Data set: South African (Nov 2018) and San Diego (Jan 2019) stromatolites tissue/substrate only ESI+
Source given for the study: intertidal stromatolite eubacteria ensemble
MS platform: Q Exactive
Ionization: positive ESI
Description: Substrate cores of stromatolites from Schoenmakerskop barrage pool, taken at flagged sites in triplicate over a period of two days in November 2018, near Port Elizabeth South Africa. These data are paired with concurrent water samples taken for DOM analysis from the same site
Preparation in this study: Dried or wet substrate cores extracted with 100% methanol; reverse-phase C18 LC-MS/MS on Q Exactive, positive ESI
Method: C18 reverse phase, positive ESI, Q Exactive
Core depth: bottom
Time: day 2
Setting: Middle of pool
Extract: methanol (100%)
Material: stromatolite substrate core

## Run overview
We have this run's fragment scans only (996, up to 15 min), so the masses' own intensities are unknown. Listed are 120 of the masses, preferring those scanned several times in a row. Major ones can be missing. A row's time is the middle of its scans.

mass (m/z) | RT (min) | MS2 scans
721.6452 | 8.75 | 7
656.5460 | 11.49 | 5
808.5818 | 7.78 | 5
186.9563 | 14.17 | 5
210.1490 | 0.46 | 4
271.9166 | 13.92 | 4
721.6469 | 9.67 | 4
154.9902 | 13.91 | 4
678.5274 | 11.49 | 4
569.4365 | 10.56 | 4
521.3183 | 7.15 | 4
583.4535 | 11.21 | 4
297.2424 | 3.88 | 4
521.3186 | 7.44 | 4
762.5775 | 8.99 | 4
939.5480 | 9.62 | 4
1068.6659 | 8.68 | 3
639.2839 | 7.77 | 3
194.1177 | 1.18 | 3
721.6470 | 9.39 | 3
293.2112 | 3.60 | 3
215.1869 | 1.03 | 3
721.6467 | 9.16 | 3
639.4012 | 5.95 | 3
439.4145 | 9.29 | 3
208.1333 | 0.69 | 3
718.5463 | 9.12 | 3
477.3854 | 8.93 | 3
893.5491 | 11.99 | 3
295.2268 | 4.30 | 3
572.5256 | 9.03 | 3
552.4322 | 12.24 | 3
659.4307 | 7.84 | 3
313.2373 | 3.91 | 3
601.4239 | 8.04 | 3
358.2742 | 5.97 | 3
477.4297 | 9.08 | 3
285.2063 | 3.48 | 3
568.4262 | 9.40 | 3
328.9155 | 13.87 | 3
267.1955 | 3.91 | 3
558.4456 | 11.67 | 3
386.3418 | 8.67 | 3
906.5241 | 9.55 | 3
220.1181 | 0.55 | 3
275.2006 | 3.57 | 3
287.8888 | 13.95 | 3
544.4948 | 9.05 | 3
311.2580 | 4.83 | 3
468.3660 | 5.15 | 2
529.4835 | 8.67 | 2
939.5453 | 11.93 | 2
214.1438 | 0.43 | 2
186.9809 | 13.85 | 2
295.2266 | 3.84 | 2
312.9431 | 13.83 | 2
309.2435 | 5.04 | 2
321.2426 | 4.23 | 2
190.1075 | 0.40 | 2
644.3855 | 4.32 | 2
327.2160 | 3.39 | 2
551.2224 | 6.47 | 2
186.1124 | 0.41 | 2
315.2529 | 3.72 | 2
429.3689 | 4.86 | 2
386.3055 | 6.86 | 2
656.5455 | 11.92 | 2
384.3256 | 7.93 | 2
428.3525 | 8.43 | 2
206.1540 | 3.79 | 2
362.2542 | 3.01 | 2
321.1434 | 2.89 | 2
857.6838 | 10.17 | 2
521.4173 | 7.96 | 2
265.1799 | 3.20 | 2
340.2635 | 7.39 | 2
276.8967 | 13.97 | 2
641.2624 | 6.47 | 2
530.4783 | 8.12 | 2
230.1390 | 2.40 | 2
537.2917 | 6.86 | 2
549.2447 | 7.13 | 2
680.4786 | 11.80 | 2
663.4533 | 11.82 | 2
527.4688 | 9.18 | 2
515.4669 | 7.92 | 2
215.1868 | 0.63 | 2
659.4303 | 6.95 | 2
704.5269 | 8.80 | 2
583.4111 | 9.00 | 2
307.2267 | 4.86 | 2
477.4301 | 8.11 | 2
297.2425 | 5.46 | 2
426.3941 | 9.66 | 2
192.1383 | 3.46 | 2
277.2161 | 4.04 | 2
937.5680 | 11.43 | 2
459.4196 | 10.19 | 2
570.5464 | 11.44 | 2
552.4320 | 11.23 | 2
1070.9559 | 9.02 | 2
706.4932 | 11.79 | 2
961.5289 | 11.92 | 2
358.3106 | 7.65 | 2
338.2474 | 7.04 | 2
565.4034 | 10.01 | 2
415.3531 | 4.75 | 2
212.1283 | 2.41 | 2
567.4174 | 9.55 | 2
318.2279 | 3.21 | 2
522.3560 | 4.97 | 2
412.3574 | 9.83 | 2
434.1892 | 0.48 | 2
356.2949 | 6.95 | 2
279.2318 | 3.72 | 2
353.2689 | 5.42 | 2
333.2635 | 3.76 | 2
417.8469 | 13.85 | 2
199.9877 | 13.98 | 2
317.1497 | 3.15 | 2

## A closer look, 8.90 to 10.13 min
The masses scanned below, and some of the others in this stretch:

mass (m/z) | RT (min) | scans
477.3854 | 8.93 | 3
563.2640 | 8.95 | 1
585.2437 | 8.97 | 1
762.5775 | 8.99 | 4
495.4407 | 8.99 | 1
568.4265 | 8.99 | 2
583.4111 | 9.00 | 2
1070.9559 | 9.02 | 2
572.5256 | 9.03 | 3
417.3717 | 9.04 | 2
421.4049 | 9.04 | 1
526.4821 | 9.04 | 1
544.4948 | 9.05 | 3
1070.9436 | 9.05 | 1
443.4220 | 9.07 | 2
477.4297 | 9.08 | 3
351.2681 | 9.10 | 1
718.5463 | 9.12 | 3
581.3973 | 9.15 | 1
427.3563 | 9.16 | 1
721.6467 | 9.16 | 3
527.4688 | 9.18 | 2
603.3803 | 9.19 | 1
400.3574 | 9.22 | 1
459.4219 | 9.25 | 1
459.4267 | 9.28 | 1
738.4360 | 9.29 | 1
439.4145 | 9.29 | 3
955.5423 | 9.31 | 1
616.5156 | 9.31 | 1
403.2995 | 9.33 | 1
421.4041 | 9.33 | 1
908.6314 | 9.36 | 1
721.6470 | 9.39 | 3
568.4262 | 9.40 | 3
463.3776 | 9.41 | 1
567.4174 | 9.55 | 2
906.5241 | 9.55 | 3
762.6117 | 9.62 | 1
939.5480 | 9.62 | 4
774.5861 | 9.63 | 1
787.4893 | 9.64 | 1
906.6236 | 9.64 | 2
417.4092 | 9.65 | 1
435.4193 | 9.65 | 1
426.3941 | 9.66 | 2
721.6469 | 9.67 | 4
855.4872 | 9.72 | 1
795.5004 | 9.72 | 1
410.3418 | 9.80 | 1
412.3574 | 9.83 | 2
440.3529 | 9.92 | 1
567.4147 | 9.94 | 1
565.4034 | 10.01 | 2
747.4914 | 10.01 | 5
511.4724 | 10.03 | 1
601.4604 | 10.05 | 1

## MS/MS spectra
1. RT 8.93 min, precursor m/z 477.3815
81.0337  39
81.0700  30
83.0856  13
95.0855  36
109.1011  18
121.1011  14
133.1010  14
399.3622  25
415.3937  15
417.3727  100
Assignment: Fragments with one fitting formula: 133.1010 C10H13+, 121.1011 C9H13+, 109.1011 C8H13+, 95.0855 C7H11+, 83.0856 C6H11+, 81.0700 C6H9+, 81.0337 C5H5O+. No confident formula. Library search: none.

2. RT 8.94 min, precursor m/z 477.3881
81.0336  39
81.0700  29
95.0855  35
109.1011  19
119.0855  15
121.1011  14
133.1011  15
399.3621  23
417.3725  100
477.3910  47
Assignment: Fragments with one fitting formula: 133.1011 C10H13+, 121.1011 C9H13+, 119.0855 C9H11+, 109.1011 C8H13+, 95.0855 C7H11+, 81.0700 C6H9+, 81.0336 C5H5O+. No confident formula. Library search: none.

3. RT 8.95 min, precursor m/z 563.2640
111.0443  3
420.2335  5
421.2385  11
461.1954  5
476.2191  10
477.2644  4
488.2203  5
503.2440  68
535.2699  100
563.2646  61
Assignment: Tentative composition C34H35N4O4+. Class: Tetrapyrroles and derivatives.
Chance of each structure for C34H34N4O4 [M+H]+:
  C=CC1=C(C)c2cc3[nH]c(cc4nc(cc5[nH]c(cc1n2)c(C)c5CCC(=O)O)C(CCOC=O)=C4C)c(C)c3C=C 20%
  something else 80%
Peaks:
  563.2646: precursor
  535.2699: C33H35N4O3+ (loss of CO)
  503.2440: C32H31N4O2+ (loss of C2H4O2)
  477.2644: C31H33N4O+ (loss of C3H2O3)
  420.2335: C30H30NO+

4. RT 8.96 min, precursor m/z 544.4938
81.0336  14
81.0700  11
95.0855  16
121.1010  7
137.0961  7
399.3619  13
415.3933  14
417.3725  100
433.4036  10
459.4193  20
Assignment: Ion C32H66NO5+, likely [M+NH4]+ of C32H62O5; structure open. Much of the strong signal is not assigned to this ion.

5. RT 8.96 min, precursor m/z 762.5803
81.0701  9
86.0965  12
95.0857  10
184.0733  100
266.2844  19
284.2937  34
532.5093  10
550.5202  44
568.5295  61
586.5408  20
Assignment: Fragments with one fitting formula: 95.0857 C7H11+, 86.0965 C5H12N+, 81.0701 C6H9+. No confident formula. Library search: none.

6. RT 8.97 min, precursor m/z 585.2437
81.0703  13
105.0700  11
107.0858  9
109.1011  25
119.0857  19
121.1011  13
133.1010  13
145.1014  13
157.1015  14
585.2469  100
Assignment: Fragments with one fitting formula: 157.1015 C12H13+, 145.1014 C11H13+, 133.1010 C10H13+, 121.1011 C9H13+, 119.0857 C9H11+, 109.1011 C8H13+, 107.0858 C8H11+, 105.0700 C8H9+, 81.0703 C6H9+. No confident formula. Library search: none.

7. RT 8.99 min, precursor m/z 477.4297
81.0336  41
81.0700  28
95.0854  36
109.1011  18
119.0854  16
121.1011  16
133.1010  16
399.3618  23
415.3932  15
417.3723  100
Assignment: Ion C31H57O3+, likely [M+H]+ of C31H56O3; structure open.
Peaks:
  417.3723: C28H49O2+ (loss of C3H8O)
  415.3932: C29H51O+ (loss of C2H6O2)
  399.3618: C28H47O+
  133.1010: C10H13+
  121.1011: C9H13+
  119.0854: C9H11+
  109.1011: C8H13+
  95.0854: C7H11+
  81.0700: C6H9+
  81.0336: C5H5O+

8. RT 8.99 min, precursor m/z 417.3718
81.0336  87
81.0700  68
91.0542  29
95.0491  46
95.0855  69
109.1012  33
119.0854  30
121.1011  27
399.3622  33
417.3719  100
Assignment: Tentative composition C28H49O2+.
Peaks:
  417.3719: precursor
  399.3622: C28H47O+ (loss of H2O)
  121.1011: C9H13+
  119.0854: C9H11+
  109.1012: C8H13+
  95.0855: C7H11+
  95.0491: C6H7O+
  91.0542: C7H7+
  81.0700: C6H9+
  81.0336: C5H5O+

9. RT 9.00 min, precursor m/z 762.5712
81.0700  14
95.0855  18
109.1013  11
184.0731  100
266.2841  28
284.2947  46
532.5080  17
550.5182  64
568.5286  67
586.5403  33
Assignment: Mass differences fit C6H8O6 to 586.5403. Fragments with one fitting formula: 109.1013 C8H13+, 95.0855 C7H11+, 81.0700 C6H9+. No confident formula. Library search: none.

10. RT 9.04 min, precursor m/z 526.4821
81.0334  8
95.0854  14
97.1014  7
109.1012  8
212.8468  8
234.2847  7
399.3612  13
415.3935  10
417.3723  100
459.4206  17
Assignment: Tentative composition C32H64NO4+. Another ion of the same compound would help confirm this. Much of the strong signal is not assigned to this ion.

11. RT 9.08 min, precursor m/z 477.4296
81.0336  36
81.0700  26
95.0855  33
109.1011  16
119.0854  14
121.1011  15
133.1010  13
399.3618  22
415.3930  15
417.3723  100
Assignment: Ion C31H57O3+, likely [M+H]+ of C31H56O3; structure open.
Peaks:
  417.3723: C28H49O2+ (loss of C3H8O)
  415.3930: C29H51O+ (loss of C2H6O2)
  399.3618: C28H47O+
  133.1010: C10H13+
  121.1011: C9H13+
  119.0854: C9H11+
  109.1011: C8H13+
  95.0855: C7H11+
  81.0700: C6H9+
  81.0336: C5H5O+

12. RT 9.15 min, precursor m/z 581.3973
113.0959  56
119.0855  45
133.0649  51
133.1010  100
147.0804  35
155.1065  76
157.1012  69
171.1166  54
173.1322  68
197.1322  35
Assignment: Tentative composition C40H53O3+.
Peaks:
  197.1322: C15H17+
  173.1322: C13H17+
  171.1166: C13H15+
  157.1012: C12H13+
  155.1065: C9H15O2+
  147.0804: C10H11O+
  133.1010: C10H13+
  133.0649: C9H9O+
  119.0855: C9H11+
  113.0959: C7H13O+

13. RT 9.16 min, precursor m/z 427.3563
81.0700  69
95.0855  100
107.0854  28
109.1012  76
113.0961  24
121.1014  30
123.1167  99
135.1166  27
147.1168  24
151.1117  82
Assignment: The ion is C29H47O2+.
Peaks:
  151.1117: C10H15O+
  147.1168: C11H15+
  135.1166: C10H15+
  123.1167: C9H15+
  121.1014: C9H13+
  113.0961: C7H13O+
  109.1012: C8H13+
  107.0854: C8H11+
  95.0855: C7H11+
  81.0700: C6H9+

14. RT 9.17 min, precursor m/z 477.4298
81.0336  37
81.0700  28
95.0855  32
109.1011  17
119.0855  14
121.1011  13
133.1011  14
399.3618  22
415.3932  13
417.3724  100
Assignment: Ion C31H57O3+, likely [M+H]+ of C31H56O3; structure open.
Peaks:
  417.3724: C28H49O2+ (loss of C3H8O)
  415.3932: C29H51O+ (loss of C2H6O2)
  399.3618: C28H47O+
  133.1011: C10H13+
  121.1011: C9H13+
  119.0855: C9H11+
  109.1011: C8H13+
  95.0855: C7H11+
  81.0700: C6H9+
  81.0336: C5H5O+

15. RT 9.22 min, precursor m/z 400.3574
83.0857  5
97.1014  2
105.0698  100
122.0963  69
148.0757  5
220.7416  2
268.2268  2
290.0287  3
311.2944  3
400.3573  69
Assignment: Ion C27H46NO+, likely [M+H]+ of C27H45NO; structure open.
Peaks:
  400.3573: precursor
  148.0757: C9H10NO+
  122.0963: C8H12N+
  105.0698: C8H9+
  83.0857: C6H11+

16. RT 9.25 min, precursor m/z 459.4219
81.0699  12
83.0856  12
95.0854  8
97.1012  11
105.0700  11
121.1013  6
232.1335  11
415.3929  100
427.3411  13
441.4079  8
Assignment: Tentative composition C31H55O2+.
Chance of each structure for C31H54O2 [M+H]+:
  CC(C)CCCC(C)C1CCC2(C(C)O)C3=CCC4C(C)(C)C(O)CCC4(C)C3CCC12C 4%
  CCC(CCC(C)C1CCC2C3CCC4CC(OC(C)=O)CCC4(C)C3CCC12C)C(C)C 3%
  something else 93%
Peaks:
  441.4079: C31H53O+ (loss of H2O)
  415.3929: C29H51O+ (loss of C2H4O)
  121.1013: C9H13+
  105.0700: C8H9+
  97.1012: C7H13+
  95.0854: C7H11+
  83.0856: C6H11+
  81.0699: C6H9+

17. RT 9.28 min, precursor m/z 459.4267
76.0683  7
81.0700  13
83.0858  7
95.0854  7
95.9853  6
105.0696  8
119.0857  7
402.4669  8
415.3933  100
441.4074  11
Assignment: Fragments with one fitting formula: 119.0857 C9H11+, 105.0696 C8H9+, 95.0854 C7H11+, 83.0858 C6H11+, 81.0700 C6H9+. No confident formula. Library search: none.

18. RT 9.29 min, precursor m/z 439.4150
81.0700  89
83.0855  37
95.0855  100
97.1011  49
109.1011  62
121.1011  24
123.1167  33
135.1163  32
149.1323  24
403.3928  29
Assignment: The ion is C28H55O3+.
Peaks:
  403.3928: C28H51O+ (loss of 2 H2O)
  149.1323: C11H17+
  135.1163: C10H15+
  123.1167: C9H15+
  121.1011: C9H13+
  109.1011: C8H13+
  97.1011: C7H13+
  95.0855: C7H11+
  83.0855: C6H11+
  81.0700: C6H9+

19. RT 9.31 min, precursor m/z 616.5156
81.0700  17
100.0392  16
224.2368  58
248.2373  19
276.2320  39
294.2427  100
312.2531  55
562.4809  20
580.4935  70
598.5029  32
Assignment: Ion C35H70NO7+, likely [M+H]+ of C35H69NO7; structure open.
Peaks:
  598.5029: C35H68NO6+ (loss of H2O)
  580.4935: C35H66NO5+ (loss of 2 H2O)
  312.2531: C18H34NO3+
  294.2427: C18H32NO2+
  276.2320: C18H30NO+
  248.2373: C17H30N+
  224.2368: C15H30N+
  100.0392: C4H6NO2+
  81.0700: C6H9+

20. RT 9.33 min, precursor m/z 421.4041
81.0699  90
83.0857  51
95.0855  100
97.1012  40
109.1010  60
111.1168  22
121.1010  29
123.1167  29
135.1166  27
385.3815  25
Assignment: The ion is C28H53O2+.
Peaks:
  385.3815: C28H49+ (loss of 2 H2O)
  135.1166: C10H15+
  123.1167: C9H15+
  121.1010: C9H13+
  111.1168: C8H15+
  109.1010: C8H13+
  97.1012: C7H13+
  95.0855: C7H11+
  83.0857: C6H11+
  81.0699: C6H9+

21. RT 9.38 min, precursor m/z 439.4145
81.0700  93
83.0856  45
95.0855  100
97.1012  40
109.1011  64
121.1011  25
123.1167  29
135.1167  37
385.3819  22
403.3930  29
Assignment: The ion is C28H55O3+.
Peaks:
  403.3930: C28H51O+ (loss of 2 H2O)
  385.3819: C28H49+ (loss of 3 H2O)
  135.1167: C10H15+
  123.1167: C9H15+
  121.1011: C9H13+
  109.1011: C8H13+
  97.1012: C7H13+
  95.0855: C7H11+
  83.0856: C6H11+
  81.0700: C6H9+

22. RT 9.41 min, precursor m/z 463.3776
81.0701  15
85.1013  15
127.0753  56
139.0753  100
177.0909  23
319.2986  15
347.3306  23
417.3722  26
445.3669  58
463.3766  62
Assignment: The ion is C29H51O4+.
Peaks:
  463.3766: precursor
  445.3669: C29H49O3+ (loss of H2O)
  417.3722: C28H49O2+ (loss of CH2O2)
  347.3306: C24H43O+
  319.2986: C22H39O+
  177.0909: C11H13O2+
  139.0753: C8H11O2+
  127.0753: C7H11O2+
  85.1013: C6H13+
  81.0701: C6H9+

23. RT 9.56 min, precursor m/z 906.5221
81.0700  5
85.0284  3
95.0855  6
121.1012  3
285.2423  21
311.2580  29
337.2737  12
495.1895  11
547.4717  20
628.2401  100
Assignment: Fragments with one fitting formula: 95.0855 C7H11+, 81.0700 C6H9+. No confident formula. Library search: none.

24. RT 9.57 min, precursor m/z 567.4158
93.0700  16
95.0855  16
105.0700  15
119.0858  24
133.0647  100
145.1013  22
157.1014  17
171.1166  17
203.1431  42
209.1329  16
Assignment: Best formula C38H56O2 as [M+Na]+; not identified further.
Peaks:
  209.1329: C16H17+
  203.1431: C14H19O+
  171.1166: C13H15+
  157.1014: C12H13+
  145.1013: C11H13+
  133.0647: C9H9O+
  119.0858: C9H11+
  105.0700: C8H9+
  95.0855: C7H11+
  93.0700: C7H9+

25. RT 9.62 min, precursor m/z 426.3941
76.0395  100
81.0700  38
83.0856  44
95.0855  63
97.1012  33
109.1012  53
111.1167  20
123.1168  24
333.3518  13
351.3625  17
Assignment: Ion C26H52NO3+, likely [M+H]+ of C26H51NO3; structure open.
Peaks:
  351.3625: C24H47O+ (loss of C2H5NO2)
  333.3518: C24H45+ (loss of C2H7NO3)
  123.1168: C9H15+
  111.1167: C8H15+
  109.1012: C8H13+
  97.1012: C7H13+
  95.0855: C7H11+
  83.0856: C6H11+
  81.0700: C6H9+
  76.0395: C2H6NO2+

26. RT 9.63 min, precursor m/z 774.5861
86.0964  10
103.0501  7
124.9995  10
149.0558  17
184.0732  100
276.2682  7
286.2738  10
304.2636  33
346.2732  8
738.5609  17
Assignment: Fragments with one fitting formula: 103.0501 C3H7N2O2+, 86.0964 C5H12N+. No confident formula. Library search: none.

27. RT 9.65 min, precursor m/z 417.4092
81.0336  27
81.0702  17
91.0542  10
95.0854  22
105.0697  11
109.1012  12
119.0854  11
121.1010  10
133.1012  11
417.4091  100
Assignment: Tentative composition C29H53O+.
Peaks:
  417.4091: precursor
  133.1012: C10H13+
  121.1010: C9H13+
  119.0854: C9H11+
  109.1012: C8H13+
  105.0697: C8H9+
  95.0854: C7H11+
  91.0542: C7H7+
  81.0702: C6H9+
  81.0336: C5H5O+

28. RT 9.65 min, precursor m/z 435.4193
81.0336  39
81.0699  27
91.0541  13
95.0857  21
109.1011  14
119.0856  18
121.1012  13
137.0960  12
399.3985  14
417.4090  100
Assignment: Tentative composition C29H55O2+.
Peaks:
  417.4090: C29H53O+ (loss of H2O)
  399.3985: C29H51+ (loss of 2 H2O)
  137.0960: C9H13O+
  121.1012: C9H13+
  119.0856: C9H11+
  109.1011: C8H13+
  95.0857: C7H11+
  91.0541: C7H7+
  81.0699: C6H9+
  81.0336: C5H5O+

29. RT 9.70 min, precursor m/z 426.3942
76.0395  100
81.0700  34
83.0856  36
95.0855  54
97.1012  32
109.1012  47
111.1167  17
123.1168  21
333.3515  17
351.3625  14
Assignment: Ion C26H52NO3+, likely [M+H]+ of C26H51NO3; structure open.
Peaks:
  351.3625: C24H47O+ (loss of C2H5NO2)
  333.3515: C24H45+ (loss of C2H7NO3)
  123.1168: C9H15+
  111.1167: C8H15+
  109.1012: C8H13+
  97.1012: C7H13+
  95.0855: C7H11+
  83.0856: C6H11+
  81.0700: C6H9+
  76.0395: C2H6NO2+

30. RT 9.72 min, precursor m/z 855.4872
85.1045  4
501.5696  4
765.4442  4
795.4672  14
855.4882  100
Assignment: Tentative composition C46H72NaO13+.
Peaks:
  855.4882: precursor
  765.4442: C41H65O13+ (loss of C5H7Na)

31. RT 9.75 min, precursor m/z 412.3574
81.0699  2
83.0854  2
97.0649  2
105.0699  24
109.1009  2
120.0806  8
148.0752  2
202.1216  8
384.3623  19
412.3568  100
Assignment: The ion is C28H46NO+.
Peaks:
  412.3568: precursor
  384.3623: C27H46N+ (loss of CO)
  148.0752: C9H10NO+
  120.0806: C8H10N+
  109.1009: C8H13+
  105.0699: C8H9+
  97.0649: C6H9O+
  83.0854: C6H11+
  81.0699: C6H9+

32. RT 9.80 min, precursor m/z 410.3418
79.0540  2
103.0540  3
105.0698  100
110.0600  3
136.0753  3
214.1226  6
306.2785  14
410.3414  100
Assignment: Ion C28H44NO+, likely [M+H]+ of C28H43NO; structure open.
Peaks:
  410.3414: precursor
  306.2785: C20H36NO+
  214.1226: C14H16NO+
  105.0698: C8H9+

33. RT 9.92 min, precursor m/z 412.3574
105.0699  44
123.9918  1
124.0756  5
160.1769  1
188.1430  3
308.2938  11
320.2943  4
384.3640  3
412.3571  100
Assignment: The ion is C28H46NO+. Class: Benzene and substituted derivatives.
Peaks:
  412.3571: precursor
  320.2943: C21H38NO+ (loss of C7H8)
  308.2938: C20H38NO+
  188.1430: C13H18N+
  124.0756: C7H10NO+
  105.0699: C8H9+

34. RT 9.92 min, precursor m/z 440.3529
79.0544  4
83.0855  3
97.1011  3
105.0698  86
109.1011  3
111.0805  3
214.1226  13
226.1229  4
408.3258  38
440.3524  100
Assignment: Tentative composition C29H46NO2+.
Peaks:
  440.3524: precursor
  408.3258: C28H42NO+ (loss of CH4O)
  226.1229: C15H16NO+
  214.1226: C14H16NO+
  105.0698: C8H9+
  79.0544: C6H7+

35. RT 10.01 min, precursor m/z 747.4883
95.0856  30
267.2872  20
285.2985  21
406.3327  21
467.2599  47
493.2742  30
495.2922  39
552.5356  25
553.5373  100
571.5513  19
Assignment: Fragments with one fitting formula: 95.0856 C7H11+. No confident formula. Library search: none.

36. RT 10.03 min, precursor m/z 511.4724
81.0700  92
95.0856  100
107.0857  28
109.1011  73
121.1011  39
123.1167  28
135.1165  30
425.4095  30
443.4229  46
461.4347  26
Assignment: The ion is C32H63O4+.
Peaks:
  461.4347: C31H57O2+
  135.1165: C10H15+
  123.1167: C9H15+
  121.1011: C9H13+
  109.1011: C8H13+
  107.0857: C8H11+
  95.0856: C7H11+
  81.0700: C6H9+

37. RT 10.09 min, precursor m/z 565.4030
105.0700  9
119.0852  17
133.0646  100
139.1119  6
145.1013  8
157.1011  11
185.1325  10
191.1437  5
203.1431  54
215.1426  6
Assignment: [M+H]+ of C40H52O2. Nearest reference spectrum Canthaxanthin (Euglenanone), CC(C=CC=C(C)C=CC1=C(C)C(=O)CCC1(C)C)=CC=CC=C(C)C=CC=C(C)C=CC1=C(C)C(=O)CCC1(C)C; the fit is partial, so an isomer is as likely. Class: Prenol lipids.
Peaks:
  215.1426: C15H19O+
  203.1431: C14H19O+
  191.1437: C13H19O+
  185.1325: C14H17+
  157.1011: C12H13+
  145.1013: C11H13+
  139.1119: C9H15O+
  133.0646: C9H9O+
  119.0852: C9H11+

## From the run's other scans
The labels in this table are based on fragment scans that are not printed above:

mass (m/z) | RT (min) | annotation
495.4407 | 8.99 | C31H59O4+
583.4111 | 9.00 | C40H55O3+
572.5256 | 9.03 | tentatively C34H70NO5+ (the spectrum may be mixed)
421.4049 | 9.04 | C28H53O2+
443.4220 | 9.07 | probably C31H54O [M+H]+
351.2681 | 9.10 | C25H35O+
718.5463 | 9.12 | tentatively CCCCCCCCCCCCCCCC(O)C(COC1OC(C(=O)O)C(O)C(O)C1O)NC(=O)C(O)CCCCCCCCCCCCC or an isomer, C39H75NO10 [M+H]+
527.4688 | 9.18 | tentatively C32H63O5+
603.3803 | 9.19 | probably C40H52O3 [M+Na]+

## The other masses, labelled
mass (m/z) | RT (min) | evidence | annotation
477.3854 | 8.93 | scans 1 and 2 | unknown
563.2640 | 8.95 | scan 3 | tentatively C34H35N4O4+
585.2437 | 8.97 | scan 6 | unknown
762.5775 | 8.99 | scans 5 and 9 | unknown
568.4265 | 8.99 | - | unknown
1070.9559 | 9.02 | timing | probably [2M+NH4]+ of the molecule that gives 544.4948 (C32H62O5)
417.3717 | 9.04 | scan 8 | tentatively C28H49O2+
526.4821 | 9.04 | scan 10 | tentatively C32H64NO4+ (the spectrum may be mixed)
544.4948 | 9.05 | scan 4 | probably C32H62O5 [M+NH4]+ (the spectrum may be mixed)
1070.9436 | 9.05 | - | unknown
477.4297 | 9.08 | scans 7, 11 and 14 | probably C31H56O3 [M+H]+
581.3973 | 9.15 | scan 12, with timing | probably [M+H]+ of the molecule that gives 603.3803 (C40H52O3)
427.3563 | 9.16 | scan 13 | C29H47O2+
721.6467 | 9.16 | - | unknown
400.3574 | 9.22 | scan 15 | probably C27H45NO [M+H]+
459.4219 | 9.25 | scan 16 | tentatively C31H55O2+
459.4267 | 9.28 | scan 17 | unknown
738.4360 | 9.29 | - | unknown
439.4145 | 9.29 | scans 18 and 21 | C28H55O3+
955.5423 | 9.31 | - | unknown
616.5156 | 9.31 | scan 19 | probably C35H69NO7 [M+H]+
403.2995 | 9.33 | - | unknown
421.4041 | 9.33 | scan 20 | C28H53O2+
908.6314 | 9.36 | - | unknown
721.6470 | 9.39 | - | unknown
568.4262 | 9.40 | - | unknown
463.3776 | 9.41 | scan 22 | C29H51O4+
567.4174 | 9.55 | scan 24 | probably C38H56O2 [M+Na]+
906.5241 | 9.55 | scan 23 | unknown
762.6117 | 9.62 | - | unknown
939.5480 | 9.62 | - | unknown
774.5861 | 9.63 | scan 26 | unknown
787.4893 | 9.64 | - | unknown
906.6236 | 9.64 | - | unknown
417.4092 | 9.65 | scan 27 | tentatively C29H53O+
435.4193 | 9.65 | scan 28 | tentatively C29H55O2+
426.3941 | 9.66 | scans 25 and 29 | probably C26H51NO3 [M+H]+
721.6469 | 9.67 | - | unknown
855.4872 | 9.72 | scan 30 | tentatively C46H72NaO13+
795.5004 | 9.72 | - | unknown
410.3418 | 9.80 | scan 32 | probably C28H43NO [M+H]+
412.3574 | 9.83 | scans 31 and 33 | C28H46NO+
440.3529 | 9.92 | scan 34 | tentatively C29H46NO2+
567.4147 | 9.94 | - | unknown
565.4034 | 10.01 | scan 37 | tentatively Canthaxanthin (Euglenanone) or an isomer, C40H52O2 [M+H]+
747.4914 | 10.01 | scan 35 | unknown
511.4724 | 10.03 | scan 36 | C32H63O4+
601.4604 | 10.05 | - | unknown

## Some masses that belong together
- At 9.05 min, 2 masses probably come from one molecule, C32H62O5: 544.4948 [M+NH4]+ and 1070.9559 [2M+NH4]+.
- At 9.19 min, 2 masses probably come from one molecule, C40H52O3: 603.3803 [M+Na]+ and 581.3973 [M+H]+.